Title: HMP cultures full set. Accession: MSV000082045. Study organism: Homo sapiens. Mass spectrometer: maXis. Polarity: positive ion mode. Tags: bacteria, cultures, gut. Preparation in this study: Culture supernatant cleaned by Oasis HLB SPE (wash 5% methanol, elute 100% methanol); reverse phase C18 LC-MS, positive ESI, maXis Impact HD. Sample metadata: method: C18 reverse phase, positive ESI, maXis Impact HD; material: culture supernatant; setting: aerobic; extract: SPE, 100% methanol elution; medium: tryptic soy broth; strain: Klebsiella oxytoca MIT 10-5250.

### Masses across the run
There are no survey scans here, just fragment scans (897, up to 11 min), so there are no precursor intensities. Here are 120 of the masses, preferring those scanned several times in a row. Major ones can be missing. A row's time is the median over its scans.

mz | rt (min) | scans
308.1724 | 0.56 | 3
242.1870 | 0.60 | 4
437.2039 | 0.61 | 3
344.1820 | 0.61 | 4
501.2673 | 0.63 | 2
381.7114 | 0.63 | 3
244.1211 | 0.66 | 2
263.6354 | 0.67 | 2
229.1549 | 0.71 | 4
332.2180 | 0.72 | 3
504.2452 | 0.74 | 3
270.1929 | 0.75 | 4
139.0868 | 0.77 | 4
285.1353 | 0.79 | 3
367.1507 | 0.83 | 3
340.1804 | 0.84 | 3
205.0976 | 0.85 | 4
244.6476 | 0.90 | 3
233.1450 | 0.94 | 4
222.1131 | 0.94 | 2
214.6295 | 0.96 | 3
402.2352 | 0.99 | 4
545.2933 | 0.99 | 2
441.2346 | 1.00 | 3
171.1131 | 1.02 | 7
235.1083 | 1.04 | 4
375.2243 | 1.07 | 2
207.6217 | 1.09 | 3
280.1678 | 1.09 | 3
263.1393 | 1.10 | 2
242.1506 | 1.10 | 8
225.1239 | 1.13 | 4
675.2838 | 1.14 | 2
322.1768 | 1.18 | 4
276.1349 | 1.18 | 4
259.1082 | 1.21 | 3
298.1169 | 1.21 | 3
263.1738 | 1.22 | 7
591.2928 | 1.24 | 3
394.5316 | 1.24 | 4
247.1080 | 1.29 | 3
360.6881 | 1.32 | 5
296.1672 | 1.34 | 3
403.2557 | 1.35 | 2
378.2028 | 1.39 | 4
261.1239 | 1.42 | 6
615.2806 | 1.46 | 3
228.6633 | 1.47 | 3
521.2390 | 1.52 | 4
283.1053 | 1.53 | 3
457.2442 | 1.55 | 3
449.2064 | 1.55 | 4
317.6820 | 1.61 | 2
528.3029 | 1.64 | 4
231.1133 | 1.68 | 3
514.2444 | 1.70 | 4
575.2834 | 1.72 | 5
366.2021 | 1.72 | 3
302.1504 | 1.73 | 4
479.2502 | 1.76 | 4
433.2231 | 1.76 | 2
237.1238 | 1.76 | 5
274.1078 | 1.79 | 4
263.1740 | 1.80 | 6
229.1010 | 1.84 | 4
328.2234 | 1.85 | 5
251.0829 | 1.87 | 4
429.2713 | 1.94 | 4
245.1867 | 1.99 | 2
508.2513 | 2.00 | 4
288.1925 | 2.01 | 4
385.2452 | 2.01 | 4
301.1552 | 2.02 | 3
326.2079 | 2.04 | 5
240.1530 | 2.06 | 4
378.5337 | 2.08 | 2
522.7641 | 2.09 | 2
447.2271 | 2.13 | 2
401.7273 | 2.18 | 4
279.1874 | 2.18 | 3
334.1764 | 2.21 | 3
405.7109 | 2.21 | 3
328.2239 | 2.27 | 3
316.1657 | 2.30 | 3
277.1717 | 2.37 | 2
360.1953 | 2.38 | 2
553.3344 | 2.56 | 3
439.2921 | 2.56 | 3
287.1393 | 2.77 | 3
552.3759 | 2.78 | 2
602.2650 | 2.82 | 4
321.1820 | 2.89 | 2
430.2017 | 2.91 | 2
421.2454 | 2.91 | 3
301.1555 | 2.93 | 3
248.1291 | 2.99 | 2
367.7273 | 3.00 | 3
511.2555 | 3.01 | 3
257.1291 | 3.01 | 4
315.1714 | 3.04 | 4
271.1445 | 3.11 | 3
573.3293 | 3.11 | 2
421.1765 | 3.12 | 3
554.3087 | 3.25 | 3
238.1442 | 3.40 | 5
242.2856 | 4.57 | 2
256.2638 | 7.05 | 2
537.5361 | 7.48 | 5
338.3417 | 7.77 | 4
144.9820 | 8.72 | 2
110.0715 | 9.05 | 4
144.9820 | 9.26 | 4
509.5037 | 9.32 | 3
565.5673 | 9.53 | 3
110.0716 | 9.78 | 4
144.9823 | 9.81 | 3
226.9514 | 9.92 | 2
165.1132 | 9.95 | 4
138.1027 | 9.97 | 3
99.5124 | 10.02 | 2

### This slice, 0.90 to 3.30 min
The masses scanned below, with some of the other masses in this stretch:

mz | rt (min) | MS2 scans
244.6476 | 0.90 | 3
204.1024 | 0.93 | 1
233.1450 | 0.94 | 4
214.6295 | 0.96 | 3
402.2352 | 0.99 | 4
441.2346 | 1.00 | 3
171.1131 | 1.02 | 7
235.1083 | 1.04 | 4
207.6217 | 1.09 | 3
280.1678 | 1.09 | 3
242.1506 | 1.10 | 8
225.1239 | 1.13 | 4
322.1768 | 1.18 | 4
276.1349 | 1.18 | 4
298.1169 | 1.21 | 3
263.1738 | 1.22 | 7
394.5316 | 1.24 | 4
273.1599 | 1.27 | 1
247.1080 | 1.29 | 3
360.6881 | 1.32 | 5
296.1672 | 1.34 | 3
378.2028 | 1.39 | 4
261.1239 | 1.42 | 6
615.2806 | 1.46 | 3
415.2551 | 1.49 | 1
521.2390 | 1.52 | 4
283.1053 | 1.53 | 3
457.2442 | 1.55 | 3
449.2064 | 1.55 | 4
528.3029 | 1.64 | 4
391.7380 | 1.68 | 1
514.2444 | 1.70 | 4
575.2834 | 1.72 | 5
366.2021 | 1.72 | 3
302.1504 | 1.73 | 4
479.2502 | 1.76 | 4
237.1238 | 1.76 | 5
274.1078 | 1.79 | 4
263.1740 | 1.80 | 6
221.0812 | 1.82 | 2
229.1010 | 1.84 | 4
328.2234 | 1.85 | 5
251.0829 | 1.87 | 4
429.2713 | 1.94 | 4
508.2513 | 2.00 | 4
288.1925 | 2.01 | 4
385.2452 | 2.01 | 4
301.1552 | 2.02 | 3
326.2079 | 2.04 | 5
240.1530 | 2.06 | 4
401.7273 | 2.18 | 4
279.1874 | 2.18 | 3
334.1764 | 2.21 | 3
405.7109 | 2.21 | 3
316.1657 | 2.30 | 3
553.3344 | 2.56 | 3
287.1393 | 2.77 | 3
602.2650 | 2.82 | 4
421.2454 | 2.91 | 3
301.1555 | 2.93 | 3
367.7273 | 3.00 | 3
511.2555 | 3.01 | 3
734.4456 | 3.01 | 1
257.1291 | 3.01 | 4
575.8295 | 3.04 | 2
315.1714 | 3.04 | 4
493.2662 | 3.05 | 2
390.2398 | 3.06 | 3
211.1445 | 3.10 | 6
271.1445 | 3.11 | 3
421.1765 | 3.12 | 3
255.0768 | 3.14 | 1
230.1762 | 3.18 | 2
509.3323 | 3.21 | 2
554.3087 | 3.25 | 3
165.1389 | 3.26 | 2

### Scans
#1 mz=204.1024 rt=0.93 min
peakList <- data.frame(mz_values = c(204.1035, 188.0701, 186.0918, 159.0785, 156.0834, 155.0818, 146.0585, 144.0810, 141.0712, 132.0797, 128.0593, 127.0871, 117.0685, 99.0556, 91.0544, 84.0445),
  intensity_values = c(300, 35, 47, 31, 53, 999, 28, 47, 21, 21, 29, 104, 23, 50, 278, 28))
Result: Best ion formula, uncertain: C12H14NO2+. Some main peaks are unassigned, so the spectrum may be mixed.

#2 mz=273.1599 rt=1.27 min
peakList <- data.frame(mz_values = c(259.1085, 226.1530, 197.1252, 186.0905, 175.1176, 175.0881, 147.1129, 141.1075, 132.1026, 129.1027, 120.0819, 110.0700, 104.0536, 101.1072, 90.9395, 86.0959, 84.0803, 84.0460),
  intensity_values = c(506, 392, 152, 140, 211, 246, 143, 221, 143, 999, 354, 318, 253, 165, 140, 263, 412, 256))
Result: Likely formula C16H20N2O2 ([M+H]+, ion C16H21N2O2+). Some main peaks are unassigned, so the spectrum may be mixed.

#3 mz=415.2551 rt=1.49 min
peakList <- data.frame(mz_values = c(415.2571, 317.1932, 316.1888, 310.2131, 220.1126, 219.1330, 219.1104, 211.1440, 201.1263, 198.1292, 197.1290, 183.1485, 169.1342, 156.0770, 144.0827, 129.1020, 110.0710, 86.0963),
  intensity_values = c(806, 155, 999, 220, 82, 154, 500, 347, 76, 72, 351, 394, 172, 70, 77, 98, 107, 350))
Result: Small ions: 169.1342 C9H17N2O+, 86.0963 C5H12N+. Candidate ion formulas, none certain: C19H35N4O6+ 0.17. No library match.

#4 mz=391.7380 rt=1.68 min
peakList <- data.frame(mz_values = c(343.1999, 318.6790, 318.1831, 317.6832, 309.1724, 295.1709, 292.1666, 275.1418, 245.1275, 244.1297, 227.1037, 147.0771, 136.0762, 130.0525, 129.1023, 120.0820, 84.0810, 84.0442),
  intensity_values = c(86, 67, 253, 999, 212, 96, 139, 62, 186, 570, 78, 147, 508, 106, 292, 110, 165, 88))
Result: Small ions: 136.0762 C8H10NO+, 84.0810 C5H10N+, 84.0442 C4H6NO+. No confident formula. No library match.

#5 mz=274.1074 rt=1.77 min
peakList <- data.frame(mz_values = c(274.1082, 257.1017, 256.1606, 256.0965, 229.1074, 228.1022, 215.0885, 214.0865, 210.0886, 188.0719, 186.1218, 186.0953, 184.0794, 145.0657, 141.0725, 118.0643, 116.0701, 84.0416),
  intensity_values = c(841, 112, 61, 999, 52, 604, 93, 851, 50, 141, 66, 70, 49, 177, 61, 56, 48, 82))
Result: Likely formula C15H15NO4 ([M+H]+, ion C15H16NO4+). This scan alone may not settle the call. (p = 0.76).
Assigned peaks:
274.1082: C15H16NO4+ precursor
256.0965: C15H14NO3+ (H2O lost)
228.1022: C14H14NO2+ (CH2O2 lost)
214.0865: C13H12NO2+ (C2H4O2 lost)
118.0643: C8H8N+
116.0701: C5H10NO2+

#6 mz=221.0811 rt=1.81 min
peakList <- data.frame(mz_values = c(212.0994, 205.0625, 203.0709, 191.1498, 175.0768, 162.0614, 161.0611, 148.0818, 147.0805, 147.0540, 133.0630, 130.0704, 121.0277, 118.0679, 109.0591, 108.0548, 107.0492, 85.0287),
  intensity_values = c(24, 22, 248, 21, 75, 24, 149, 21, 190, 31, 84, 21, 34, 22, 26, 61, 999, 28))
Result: Likely formula C12H12O4 ([M+H]+, ion C12H13O4+). This scan alone may not settle the call. (p = 0.75).
Assigned peaks:
203.0709: C12H11O3+ (H2O lost)
147.0805: C10H11O+ (C2H2O3 lost)
107.0492: C7H7O+

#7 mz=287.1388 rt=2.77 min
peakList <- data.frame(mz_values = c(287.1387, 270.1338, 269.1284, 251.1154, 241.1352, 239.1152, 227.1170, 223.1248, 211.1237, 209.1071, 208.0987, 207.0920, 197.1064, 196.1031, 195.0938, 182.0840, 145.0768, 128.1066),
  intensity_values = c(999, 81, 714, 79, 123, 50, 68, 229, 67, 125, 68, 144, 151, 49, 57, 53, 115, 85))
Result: Likely formula C16H18N2O3 ([M+H]+, ion C16H19N2O3+). (p = 0.81).
Assigned peaks:
287.1387: C16H19N2O3+ precursor
269.1284: C16H17N2O2+ (H2O lost)
251.1154: C16H15N2O+ (2 H2O lost)
227.1170: C14H15N2O+ (C2H4O2 lost)
211.1237: C14H15N2+ (C2H4O3 lost)
209.1071: C14H13N2+ (C2H6O3 lost)
207.0920: C14H11N2+
197.1064: C13H13N2+ (C3H6O3 lost)
145.0768: C9H9N2+
128.1066: C7H14NO+

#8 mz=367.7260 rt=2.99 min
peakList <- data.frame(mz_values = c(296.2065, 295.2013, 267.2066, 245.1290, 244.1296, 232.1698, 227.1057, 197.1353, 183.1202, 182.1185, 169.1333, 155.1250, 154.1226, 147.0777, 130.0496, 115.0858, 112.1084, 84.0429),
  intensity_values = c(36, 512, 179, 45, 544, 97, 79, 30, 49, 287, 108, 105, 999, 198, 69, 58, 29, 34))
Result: Small ions: 130.0496 C5H8NO3+, 115.0858 C5H11N2O+. No confident formula. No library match.

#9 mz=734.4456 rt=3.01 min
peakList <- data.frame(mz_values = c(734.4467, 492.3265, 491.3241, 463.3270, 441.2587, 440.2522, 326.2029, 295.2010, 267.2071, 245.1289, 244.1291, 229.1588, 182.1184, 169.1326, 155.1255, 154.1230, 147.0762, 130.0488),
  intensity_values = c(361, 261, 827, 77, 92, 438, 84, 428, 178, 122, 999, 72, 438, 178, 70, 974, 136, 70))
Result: Likely formula C36H59N7O9 ([M+H]+, ion C36H60N7O9+). (p = 0.78).
Assigned peaks:
734.4467: C36H60N7O9+ precursor
326.2029: C11H28N5O6+
295.2010: C16H27N2O3+
267.2071: C15H27N2O2+
245.1289: C14H17N2O2+
229.1588: C16H21O+
182.1184: C10H16NO2+
169.1326: C9H17N2O+
154.1230: C9H16NO+
147.0762: C5H11N2O3+
130.0488: C5H8NO3+

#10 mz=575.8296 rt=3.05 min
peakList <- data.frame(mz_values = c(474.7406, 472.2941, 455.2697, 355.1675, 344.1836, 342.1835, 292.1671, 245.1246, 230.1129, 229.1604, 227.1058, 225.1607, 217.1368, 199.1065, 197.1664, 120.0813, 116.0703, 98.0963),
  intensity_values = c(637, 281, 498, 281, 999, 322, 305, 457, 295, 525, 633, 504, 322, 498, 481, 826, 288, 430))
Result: Small ions: 120.0813 C8H10N+, 116.0703 C5H10NO2+, 98.0963 C6H12N+. No confident formula. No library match.

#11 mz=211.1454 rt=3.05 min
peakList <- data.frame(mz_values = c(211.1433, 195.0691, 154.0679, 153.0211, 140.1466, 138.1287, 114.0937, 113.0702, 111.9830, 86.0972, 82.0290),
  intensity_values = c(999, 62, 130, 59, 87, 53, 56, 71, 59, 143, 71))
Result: Composition C11H19N2O2+; not identified further. This scan alone may not settle the call.

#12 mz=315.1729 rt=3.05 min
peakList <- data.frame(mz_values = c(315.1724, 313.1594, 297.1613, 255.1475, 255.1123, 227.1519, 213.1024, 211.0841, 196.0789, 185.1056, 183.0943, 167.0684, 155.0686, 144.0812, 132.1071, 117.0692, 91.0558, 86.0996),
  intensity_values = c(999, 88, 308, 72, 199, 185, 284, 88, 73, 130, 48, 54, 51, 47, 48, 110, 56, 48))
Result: Mass differences fit H2O to 297.1613. Small ions: 144.0812 C10H10N+, 117.0692 C9H9+. No confident formula. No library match.

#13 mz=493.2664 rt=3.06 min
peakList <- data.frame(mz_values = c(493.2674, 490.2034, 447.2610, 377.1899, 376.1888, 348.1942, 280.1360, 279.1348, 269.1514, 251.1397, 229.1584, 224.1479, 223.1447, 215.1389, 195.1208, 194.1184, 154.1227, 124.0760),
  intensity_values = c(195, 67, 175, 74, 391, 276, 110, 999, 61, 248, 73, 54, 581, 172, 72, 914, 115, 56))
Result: Likely formula C24H36N4O7 ([M+H]+, ion C24H37N4O7+). (p = 0.87).
Assigned peaks:
493.2674: C24H37N4O7+ precursor
447.2610: C23H35N4O5+ (CH2O2 lost)
348.1942: C23H26NO2+
279.1348: C14H19N2O4+
251.1397: C13H19N2O3+
229.1584: C16H21O+
223.1447: C12H19N2O2+
215.1389: C10H19N2O3+
194.1184: C11H16NO2+
154.1227: C9H16NO+
124.0760: C7H10NO+

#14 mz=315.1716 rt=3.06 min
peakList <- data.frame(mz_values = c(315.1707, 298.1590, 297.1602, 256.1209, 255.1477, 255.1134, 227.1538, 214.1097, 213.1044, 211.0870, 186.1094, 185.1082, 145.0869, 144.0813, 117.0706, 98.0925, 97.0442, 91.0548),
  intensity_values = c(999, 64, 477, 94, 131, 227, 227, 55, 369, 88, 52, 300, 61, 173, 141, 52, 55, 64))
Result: Best ion formula, uncertain: C18H23N2O3+. (p = 0.57).
Possible structures for C18H22N2O3 [M+H]+ (probability):
CC(C)n1ccn(-c2ccccc2C(CC(=O)O)C2CC2)c1=O 10%
something else 90%
Assigned peaks:
315.1707: C18H23N2O3+ precursor
297.1602: C18H21N2O2+ (H2O lost)
256.1209: C15H16N2O2+•
255.1477: C16H19N2O+ (C2H4O2 lost)
255.1134: C15H15N2O2+ (C3H8O lost)
227.1538: C15H19N2+ (C3H4O3 lost)
211.0870: C13H11N2O+
144.0813: C10H10N+
117.0706: C9H9+
91.0548: C7H7+

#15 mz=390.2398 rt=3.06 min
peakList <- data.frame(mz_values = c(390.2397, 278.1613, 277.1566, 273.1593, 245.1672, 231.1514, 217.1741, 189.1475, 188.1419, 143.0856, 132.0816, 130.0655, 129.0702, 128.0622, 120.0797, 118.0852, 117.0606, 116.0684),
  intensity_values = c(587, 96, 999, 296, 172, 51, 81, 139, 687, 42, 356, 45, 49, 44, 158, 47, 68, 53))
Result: Best ion formula, uncertain: C21H32N3O4+. (p = 0.78).
Assigned peaks:
390.2397: C21H32N3O4+ precursor
273.1593: C16H21N2O2+
188.1419: C13H18N+
143.0856: C11H11+
132.0816: C9H10N+
130.0655: C9H8N+
129.0702: C10H9+
120.0797: C8H10N+
118.0852: C5H12NO2+

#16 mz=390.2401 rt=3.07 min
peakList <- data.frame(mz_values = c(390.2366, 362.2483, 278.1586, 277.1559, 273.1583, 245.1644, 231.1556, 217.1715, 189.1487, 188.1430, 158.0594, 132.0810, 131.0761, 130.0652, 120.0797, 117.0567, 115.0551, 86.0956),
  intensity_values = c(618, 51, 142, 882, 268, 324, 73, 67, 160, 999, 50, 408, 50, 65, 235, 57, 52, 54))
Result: Best ion formula, uncertain: C21H32N3O4+. (p = 0.78).
Assigned peaks:
390.2366: C21H32N3O4+ precursor
273.1583: C16H21N2O2+
245.1644: C15H21N2O+
188.1430: C13H18N+
158.0594: C10H8NO+
132.0810: C9H10N+
130.0652: C9H8N+
120.0797: C8H10N+
115.0551: C9H7+
86.0956: C5H12N+

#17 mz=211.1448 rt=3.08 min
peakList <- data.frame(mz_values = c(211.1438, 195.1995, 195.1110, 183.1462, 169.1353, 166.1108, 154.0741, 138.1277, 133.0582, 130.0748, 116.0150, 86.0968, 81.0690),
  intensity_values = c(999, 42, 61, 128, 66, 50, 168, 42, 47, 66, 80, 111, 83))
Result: Likely formula C11H18N2O2 ([M+H]+, ion C11H19N2O2+). (p = 0.71). Class: Carboxylic acids and derivatives.
Possible structures for C11H18N2O2 [M+H]+ (probability):
Cyclo(proline-leucine), CC(C)CC1NC(=O)C2CCCN2C1=O 17%
CCCCC1NC(=O)C2CCCN2C1=O 4%
something else 79%
Assigned peaks:
211.1438: C11H19N2O2+ precursor
195.1110: C10H15N2O2+ (CH4 lost)
166.1108: C9H14N2O+•
154.0741: C7H10N2O2+•
138.1277: C9H16N+ (C2H3NO2 lost)
86.0968: C5H12N+
81.0690: C6H9+

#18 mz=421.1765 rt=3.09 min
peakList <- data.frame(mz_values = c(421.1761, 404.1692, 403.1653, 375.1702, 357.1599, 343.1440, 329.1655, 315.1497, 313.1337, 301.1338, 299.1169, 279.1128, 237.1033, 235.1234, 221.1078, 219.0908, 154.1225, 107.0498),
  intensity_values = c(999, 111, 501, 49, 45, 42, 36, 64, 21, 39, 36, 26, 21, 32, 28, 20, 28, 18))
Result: Likely formula C24H24N2O5 ([M+H]+, ion C24H25N2O5+). This scan alone may not settle the call. (p = 0.85).
Assigned peaks:
421.1761: C24H25N2O5+ precursor
403.1653: C24H23N2O4+ (H2O lost)
375.1702: C23H23N2O3+ (CH2O2 lost)
357.1599: C23H21N2O2+ (CH2O2 + H2O lost)
343.1440: C22H19N2O2+ (C2H6O3 lost)
329.1655: C22H21N2O+ (C2H4O4 lost)
315.1497: C21H19N2O+
313.1337: C21H17N2O+
301.1338: C20H17N2O+
299.1169: C20H15N2O+
279.1128: C17H15N2O2+
237.1033: C15H13N2O+
235.1234: C16H15N2+
221.1078: C15H13N2+
154.1225: C9H16NO+

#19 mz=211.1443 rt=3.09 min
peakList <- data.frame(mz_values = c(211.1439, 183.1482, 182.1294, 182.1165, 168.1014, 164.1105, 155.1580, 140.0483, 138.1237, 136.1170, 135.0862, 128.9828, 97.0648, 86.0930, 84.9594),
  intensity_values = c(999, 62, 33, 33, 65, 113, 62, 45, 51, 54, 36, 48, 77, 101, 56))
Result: Likely formula C11H18N2O2 ([M+H]+, ion C11H19N2O2+).

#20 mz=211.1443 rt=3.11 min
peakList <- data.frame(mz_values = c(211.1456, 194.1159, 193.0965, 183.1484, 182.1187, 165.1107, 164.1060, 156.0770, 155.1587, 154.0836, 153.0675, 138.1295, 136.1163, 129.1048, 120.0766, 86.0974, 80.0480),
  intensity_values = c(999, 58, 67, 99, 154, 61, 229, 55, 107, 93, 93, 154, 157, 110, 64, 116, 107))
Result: Mass differences fit CO to 183.1484. Small ions: 86.0974 C5H12N+. No confident formula. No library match.

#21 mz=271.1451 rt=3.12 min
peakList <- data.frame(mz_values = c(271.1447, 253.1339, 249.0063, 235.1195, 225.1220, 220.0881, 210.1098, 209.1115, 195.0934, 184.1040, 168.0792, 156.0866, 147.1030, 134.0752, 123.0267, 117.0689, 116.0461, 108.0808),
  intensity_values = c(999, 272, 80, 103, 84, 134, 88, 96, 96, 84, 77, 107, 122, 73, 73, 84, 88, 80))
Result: Composition C16H19N2O2+; not identified further. This scan alone may not settle the call.

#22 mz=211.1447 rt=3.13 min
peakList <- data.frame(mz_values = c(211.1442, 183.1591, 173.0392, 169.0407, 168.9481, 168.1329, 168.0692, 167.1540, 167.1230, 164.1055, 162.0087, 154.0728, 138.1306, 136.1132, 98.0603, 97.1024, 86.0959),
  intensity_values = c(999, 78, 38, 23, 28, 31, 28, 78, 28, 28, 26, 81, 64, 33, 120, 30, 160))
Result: Likely formula C11H18N2O2 ([M+H]+, ion C11H19N2O2+). (p = 0.82). Class: Carboxylic acids and derivatives.
Possible structures for C11H18N2O2 [M+H]+ (probability):
Cyclo(proline-leucine), CC(C)CC1NC(=O)C2CCCN2C1=O 11%
something else 89%
Assigned peaks:
211.1442: C11H19N2O2+ precursor
167.1540: C10H19N2+ (CO2 lost)
164.1055: C10H14NO+ (CH5NO lost)
154.0728: C7H10N2O2+•
98.0603: C5H8NO+
86.0959: C5H12N+

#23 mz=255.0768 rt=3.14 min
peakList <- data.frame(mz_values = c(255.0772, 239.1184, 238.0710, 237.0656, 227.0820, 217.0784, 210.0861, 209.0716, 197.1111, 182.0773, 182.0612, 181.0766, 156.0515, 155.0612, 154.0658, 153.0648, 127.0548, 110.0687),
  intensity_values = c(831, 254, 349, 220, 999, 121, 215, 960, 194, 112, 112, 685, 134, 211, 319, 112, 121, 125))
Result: Likely formula C14H10N2O3 ([M+H]+, ion C14H11N2O3+). (p = 0.87).
Assigned peaks:
255.0772: C14H11N2O3+ precursor
237.0656: C14H9N2O2+ (H2O lost)
227.0820: C13H11N2O2+ (CO lost)
209.0716: C13H9N2O+ (CH2O2 lost)
181.0766: C12H9N2+ (C2H2O3 lost)
154.0658: C11H8N+
127.0548: C10H7+

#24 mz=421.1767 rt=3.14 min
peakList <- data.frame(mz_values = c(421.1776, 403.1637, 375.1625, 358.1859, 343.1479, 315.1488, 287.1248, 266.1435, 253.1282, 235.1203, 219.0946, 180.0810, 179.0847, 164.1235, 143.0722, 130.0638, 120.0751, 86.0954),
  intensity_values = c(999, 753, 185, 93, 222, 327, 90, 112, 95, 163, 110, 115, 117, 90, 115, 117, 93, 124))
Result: Likely formula C24H24N2O5 ([M+H]+, ion C24H25N2O5+). This scan alone may not settle the call. (p = 0.86).
Assigned peaks:
421.1776: C24H25N2O5+ precursor
403.1637: C24H23N2O4+ (H2O lost)
315.1488: C21H19N2O+
287.1248: C17H19O4+
253.1282: C13H19NO4+•
235.1203: C13H17NO3+•
180.0810: C13H10N+
179.0847: C14H11+
143.0722: C10H9N+•
130.0638: C9H8N+
86.0954: C5H12N+

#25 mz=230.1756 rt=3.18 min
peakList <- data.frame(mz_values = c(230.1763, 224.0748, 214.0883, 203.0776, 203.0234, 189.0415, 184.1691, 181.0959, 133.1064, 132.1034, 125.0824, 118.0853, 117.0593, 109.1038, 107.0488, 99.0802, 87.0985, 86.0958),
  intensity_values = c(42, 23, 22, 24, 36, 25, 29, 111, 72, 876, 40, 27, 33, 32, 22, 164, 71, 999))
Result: Likely formula C12H23NO3 ([M+H]+, ion C12H24NO3+). (p = 0.92). Class: Carboxylic acids and derivatives. This scan alone may not settle the call.
Assigned peaks:
230.1763: C12H24NO3+ precursor
99.0802: C6H11O+
86.0958: C5H12N+

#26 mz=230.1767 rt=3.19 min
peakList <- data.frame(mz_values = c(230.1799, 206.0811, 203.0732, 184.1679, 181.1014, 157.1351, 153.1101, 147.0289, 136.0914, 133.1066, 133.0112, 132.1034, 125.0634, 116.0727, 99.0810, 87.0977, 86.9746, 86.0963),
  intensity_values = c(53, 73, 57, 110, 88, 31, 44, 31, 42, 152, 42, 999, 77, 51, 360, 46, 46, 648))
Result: Best ion formula, uncertain: C12H24NO3+. This scan alone may not settle the call.

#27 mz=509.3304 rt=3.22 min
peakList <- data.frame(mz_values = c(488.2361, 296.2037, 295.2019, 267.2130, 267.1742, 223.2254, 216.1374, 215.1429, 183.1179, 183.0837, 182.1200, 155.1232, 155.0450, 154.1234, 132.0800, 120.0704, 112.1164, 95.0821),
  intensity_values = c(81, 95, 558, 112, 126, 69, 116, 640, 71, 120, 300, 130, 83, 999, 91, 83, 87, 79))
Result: Small ions: 154.1234 C9H16NO+, 132.0800 C9H10N+. No confident formula. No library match.

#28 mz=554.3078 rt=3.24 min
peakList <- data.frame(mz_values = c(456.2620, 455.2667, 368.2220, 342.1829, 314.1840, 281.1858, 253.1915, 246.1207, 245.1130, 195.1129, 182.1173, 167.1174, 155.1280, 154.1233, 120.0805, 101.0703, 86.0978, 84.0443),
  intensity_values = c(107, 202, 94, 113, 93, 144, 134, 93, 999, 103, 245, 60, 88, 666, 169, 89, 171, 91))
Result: Small ions: 154.1233 C9H16NO+, 120.0805 C8H10N+, 101.0703 C4H9N2O+, 84.0443 C4H6NO+. No confident formula. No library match.

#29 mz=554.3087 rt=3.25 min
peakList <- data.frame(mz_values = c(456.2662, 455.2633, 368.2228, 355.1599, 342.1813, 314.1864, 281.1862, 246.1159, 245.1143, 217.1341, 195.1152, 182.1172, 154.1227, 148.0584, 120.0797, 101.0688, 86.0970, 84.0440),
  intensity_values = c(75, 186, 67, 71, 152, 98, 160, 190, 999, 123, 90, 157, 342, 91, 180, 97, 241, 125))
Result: Small ions: 86.0970 C5H12N+, 84.0440 C4H6NO+. No confident formula. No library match.

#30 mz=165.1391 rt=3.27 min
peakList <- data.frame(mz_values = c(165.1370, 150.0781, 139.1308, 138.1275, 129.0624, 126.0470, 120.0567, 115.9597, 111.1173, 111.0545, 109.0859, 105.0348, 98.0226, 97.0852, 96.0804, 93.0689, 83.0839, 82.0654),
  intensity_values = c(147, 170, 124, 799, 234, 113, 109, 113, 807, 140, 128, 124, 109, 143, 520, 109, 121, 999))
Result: Likely formula C10H16N2 ([M+H]+, ion C10H17N2+). This scan alone may not settle the call. (p = 0.85).
Possible structures for C10H16N2 [M+H]+ (probability):
2,5-diisocyano-2,4-dimethylhexane, [C-]#[N+]C(C)C(C)CC(C)(C)[N+]#[C-] 13%
1-azabicyclo[4.3.1]decane-8-carbonitrile, N#CC1CC2CCCCN(C1)C2 5%
something else 82%
Assigned peaks:
165.1370: C10H17N2+ precursor
138.1275: C9H16N+ (HCN lost)
111.1173: C8H15+ (C2H2N2 lost)
96.0804: C6H10N+ (C4H7N lost)
93.0689: C7H9+ (C3H8N2 lost)
82.0654: C5H8N+ (C5H9N lost)

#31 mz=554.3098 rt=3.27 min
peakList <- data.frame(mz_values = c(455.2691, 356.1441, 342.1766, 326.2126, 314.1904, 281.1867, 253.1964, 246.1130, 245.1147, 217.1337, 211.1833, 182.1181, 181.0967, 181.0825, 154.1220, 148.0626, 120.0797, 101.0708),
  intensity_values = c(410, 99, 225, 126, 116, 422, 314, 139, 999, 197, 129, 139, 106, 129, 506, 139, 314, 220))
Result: Small ions: 101.0708 C4H9N2O+. No confident formula. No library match.

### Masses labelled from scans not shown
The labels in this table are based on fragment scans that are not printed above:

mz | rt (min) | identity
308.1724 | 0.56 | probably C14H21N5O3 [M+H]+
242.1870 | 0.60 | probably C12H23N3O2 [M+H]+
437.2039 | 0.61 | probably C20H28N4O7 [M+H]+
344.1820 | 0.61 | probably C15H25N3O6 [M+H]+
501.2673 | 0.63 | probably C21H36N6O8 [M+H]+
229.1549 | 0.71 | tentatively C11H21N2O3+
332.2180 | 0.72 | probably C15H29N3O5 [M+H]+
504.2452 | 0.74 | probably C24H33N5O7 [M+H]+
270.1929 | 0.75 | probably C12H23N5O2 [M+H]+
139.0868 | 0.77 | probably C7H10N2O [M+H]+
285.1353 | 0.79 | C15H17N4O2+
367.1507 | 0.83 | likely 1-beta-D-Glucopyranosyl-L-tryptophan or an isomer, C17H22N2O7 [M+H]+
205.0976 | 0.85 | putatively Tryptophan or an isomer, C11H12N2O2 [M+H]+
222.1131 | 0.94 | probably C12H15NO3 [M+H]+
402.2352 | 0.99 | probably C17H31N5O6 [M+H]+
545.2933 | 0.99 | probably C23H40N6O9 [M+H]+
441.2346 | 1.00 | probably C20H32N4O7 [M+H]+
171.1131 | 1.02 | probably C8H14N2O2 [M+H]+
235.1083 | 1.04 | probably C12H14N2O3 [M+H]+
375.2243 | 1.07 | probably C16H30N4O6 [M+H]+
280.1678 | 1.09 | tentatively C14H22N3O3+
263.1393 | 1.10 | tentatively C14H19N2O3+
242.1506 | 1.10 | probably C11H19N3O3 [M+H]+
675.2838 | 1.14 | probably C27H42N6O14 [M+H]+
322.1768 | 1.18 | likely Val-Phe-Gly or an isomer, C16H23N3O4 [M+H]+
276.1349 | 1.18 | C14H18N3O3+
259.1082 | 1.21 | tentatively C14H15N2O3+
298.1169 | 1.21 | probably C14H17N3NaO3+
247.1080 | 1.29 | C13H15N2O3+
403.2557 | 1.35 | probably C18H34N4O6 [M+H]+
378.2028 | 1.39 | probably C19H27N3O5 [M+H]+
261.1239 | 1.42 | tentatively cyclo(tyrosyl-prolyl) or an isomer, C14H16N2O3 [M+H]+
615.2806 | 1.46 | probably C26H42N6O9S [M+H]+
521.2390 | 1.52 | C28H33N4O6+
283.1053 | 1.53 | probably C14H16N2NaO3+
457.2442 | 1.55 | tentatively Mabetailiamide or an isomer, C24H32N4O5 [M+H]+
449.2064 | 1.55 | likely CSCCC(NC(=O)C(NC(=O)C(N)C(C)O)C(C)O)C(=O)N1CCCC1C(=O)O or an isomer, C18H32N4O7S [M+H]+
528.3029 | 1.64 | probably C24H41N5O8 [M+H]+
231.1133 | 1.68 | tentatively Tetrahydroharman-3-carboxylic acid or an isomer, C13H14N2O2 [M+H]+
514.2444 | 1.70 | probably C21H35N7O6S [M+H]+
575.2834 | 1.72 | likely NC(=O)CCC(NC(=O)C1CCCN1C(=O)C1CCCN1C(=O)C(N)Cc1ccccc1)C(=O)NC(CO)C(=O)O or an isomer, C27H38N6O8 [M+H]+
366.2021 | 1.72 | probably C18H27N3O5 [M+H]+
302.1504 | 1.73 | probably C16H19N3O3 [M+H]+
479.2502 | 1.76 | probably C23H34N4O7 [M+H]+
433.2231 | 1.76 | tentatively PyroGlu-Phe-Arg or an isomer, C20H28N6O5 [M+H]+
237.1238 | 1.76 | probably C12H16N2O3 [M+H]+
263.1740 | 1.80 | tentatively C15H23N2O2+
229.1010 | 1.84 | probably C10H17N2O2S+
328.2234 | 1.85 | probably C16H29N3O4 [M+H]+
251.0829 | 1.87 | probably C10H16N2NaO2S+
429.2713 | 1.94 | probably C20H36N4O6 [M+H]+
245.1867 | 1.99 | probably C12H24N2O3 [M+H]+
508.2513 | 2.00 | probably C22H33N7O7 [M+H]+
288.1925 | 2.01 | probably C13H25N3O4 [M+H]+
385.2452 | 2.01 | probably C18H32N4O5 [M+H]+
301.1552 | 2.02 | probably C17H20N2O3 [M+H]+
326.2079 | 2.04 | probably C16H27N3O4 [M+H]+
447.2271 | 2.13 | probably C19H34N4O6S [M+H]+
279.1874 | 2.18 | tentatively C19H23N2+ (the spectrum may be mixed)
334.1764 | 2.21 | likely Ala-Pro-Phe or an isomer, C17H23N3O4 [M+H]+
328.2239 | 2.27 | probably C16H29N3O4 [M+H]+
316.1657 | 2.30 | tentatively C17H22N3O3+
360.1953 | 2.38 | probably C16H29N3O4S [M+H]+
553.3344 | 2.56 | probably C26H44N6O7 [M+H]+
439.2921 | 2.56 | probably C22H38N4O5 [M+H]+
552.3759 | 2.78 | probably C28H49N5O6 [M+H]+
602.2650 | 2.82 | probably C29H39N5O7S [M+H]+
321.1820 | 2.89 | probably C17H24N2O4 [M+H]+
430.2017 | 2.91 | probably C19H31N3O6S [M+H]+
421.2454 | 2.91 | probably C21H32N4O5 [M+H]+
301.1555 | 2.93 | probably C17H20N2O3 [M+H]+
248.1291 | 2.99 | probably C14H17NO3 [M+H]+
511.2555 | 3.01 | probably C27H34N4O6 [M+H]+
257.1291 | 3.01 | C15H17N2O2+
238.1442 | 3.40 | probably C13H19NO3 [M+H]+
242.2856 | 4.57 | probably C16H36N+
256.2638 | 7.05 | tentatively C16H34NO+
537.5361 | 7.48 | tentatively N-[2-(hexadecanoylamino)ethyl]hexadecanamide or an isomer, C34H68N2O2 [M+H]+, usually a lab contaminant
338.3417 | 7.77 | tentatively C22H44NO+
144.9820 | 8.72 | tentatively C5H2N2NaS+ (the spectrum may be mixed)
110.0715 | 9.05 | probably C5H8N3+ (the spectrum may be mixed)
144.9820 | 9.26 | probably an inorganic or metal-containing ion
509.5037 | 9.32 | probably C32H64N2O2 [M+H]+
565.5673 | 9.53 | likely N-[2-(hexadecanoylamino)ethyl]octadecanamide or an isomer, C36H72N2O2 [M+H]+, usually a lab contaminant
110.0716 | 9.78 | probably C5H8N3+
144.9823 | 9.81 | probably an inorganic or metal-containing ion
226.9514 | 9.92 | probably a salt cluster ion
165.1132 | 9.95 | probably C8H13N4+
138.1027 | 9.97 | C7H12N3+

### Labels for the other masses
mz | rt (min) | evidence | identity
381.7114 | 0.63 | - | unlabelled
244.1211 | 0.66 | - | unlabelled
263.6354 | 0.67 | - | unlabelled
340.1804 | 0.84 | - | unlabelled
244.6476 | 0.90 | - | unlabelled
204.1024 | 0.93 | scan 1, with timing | probably [M+H-H2O]+ of the molecule that gives 222.1131 (C12H15NO3)
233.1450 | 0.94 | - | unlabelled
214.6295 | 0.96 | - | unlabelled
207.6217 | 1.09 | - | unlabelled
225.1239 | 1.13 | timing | probably [M+H-NH3]+ of the molecule that gives 242.1506 (C11H19N3O3)
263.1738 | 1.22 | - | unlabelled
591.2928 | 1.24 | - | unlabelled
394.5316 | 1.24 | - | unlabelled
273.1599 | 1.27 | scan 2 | probably C16H20N2O2 [M+H]+ (the spectrum may be mixed)
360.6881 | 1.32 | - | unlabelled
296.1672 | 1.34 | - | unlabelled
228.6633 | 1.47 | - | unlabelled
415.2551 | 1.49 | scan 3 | unlabelled
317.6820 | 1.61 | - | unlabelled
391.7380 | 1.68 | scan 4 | unlabelled
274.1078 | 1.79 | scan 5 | probably C15H15NO4 [M+H]+
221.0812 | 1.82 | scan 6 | probably C12H12O4 [M+H]+
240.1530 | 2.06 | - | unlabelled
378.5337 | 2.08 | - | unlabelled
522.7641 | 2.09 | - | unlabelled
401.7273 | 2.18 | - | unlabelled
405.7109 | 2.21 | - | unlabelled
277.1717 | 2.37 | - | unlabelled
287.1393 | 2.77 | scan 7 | probably C16H18N2O3 [M+H]+
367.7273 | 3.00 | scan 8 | unlabelled
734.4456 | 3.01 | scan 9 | probably C36H59N7O9 [M+H]+
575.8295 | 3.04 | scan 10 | unlabelled
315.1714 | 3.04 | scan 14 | tentatively C18H23N2O3+
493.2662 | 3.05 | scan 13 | probably C24H36N4O7 [M+H]+
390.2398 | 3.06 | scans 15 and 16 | tentatively C21H32N3O4+
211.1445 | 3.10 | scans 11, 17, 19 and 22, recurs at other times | probably C11H18N2O2 [M+H]+ (perhaps background, or a peak's tail)
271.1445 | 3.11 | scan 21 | probably C16H19N2O2+
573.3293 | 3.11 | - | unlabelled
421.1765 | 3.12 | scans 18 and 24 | probably C24H24N2O5 [M+H]+
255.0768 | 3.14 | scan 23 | probably C14H10N2O3 [M+H]+
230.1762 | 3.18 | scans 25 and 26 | probably C12H23NO3 [M+H]+
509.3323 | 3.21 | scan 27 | unlabelled
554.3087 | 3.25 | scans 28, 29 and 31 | unlabelled
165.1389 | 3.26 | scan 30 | probably C10H16N2 [M+H]+
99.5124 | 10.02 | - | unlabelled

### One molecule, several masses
- At 0.94 min, 2 masses probably come from one molecule, C12H15NO3: 222.1131 [M+H]+ and 204.1024 [M+H-H2O]+.
- At 1.10 min, 2 masses probably come from one molecule, C11H19N3O3: 242.1506 [M+H]+ and 225.1239 [M+H-NH3]+.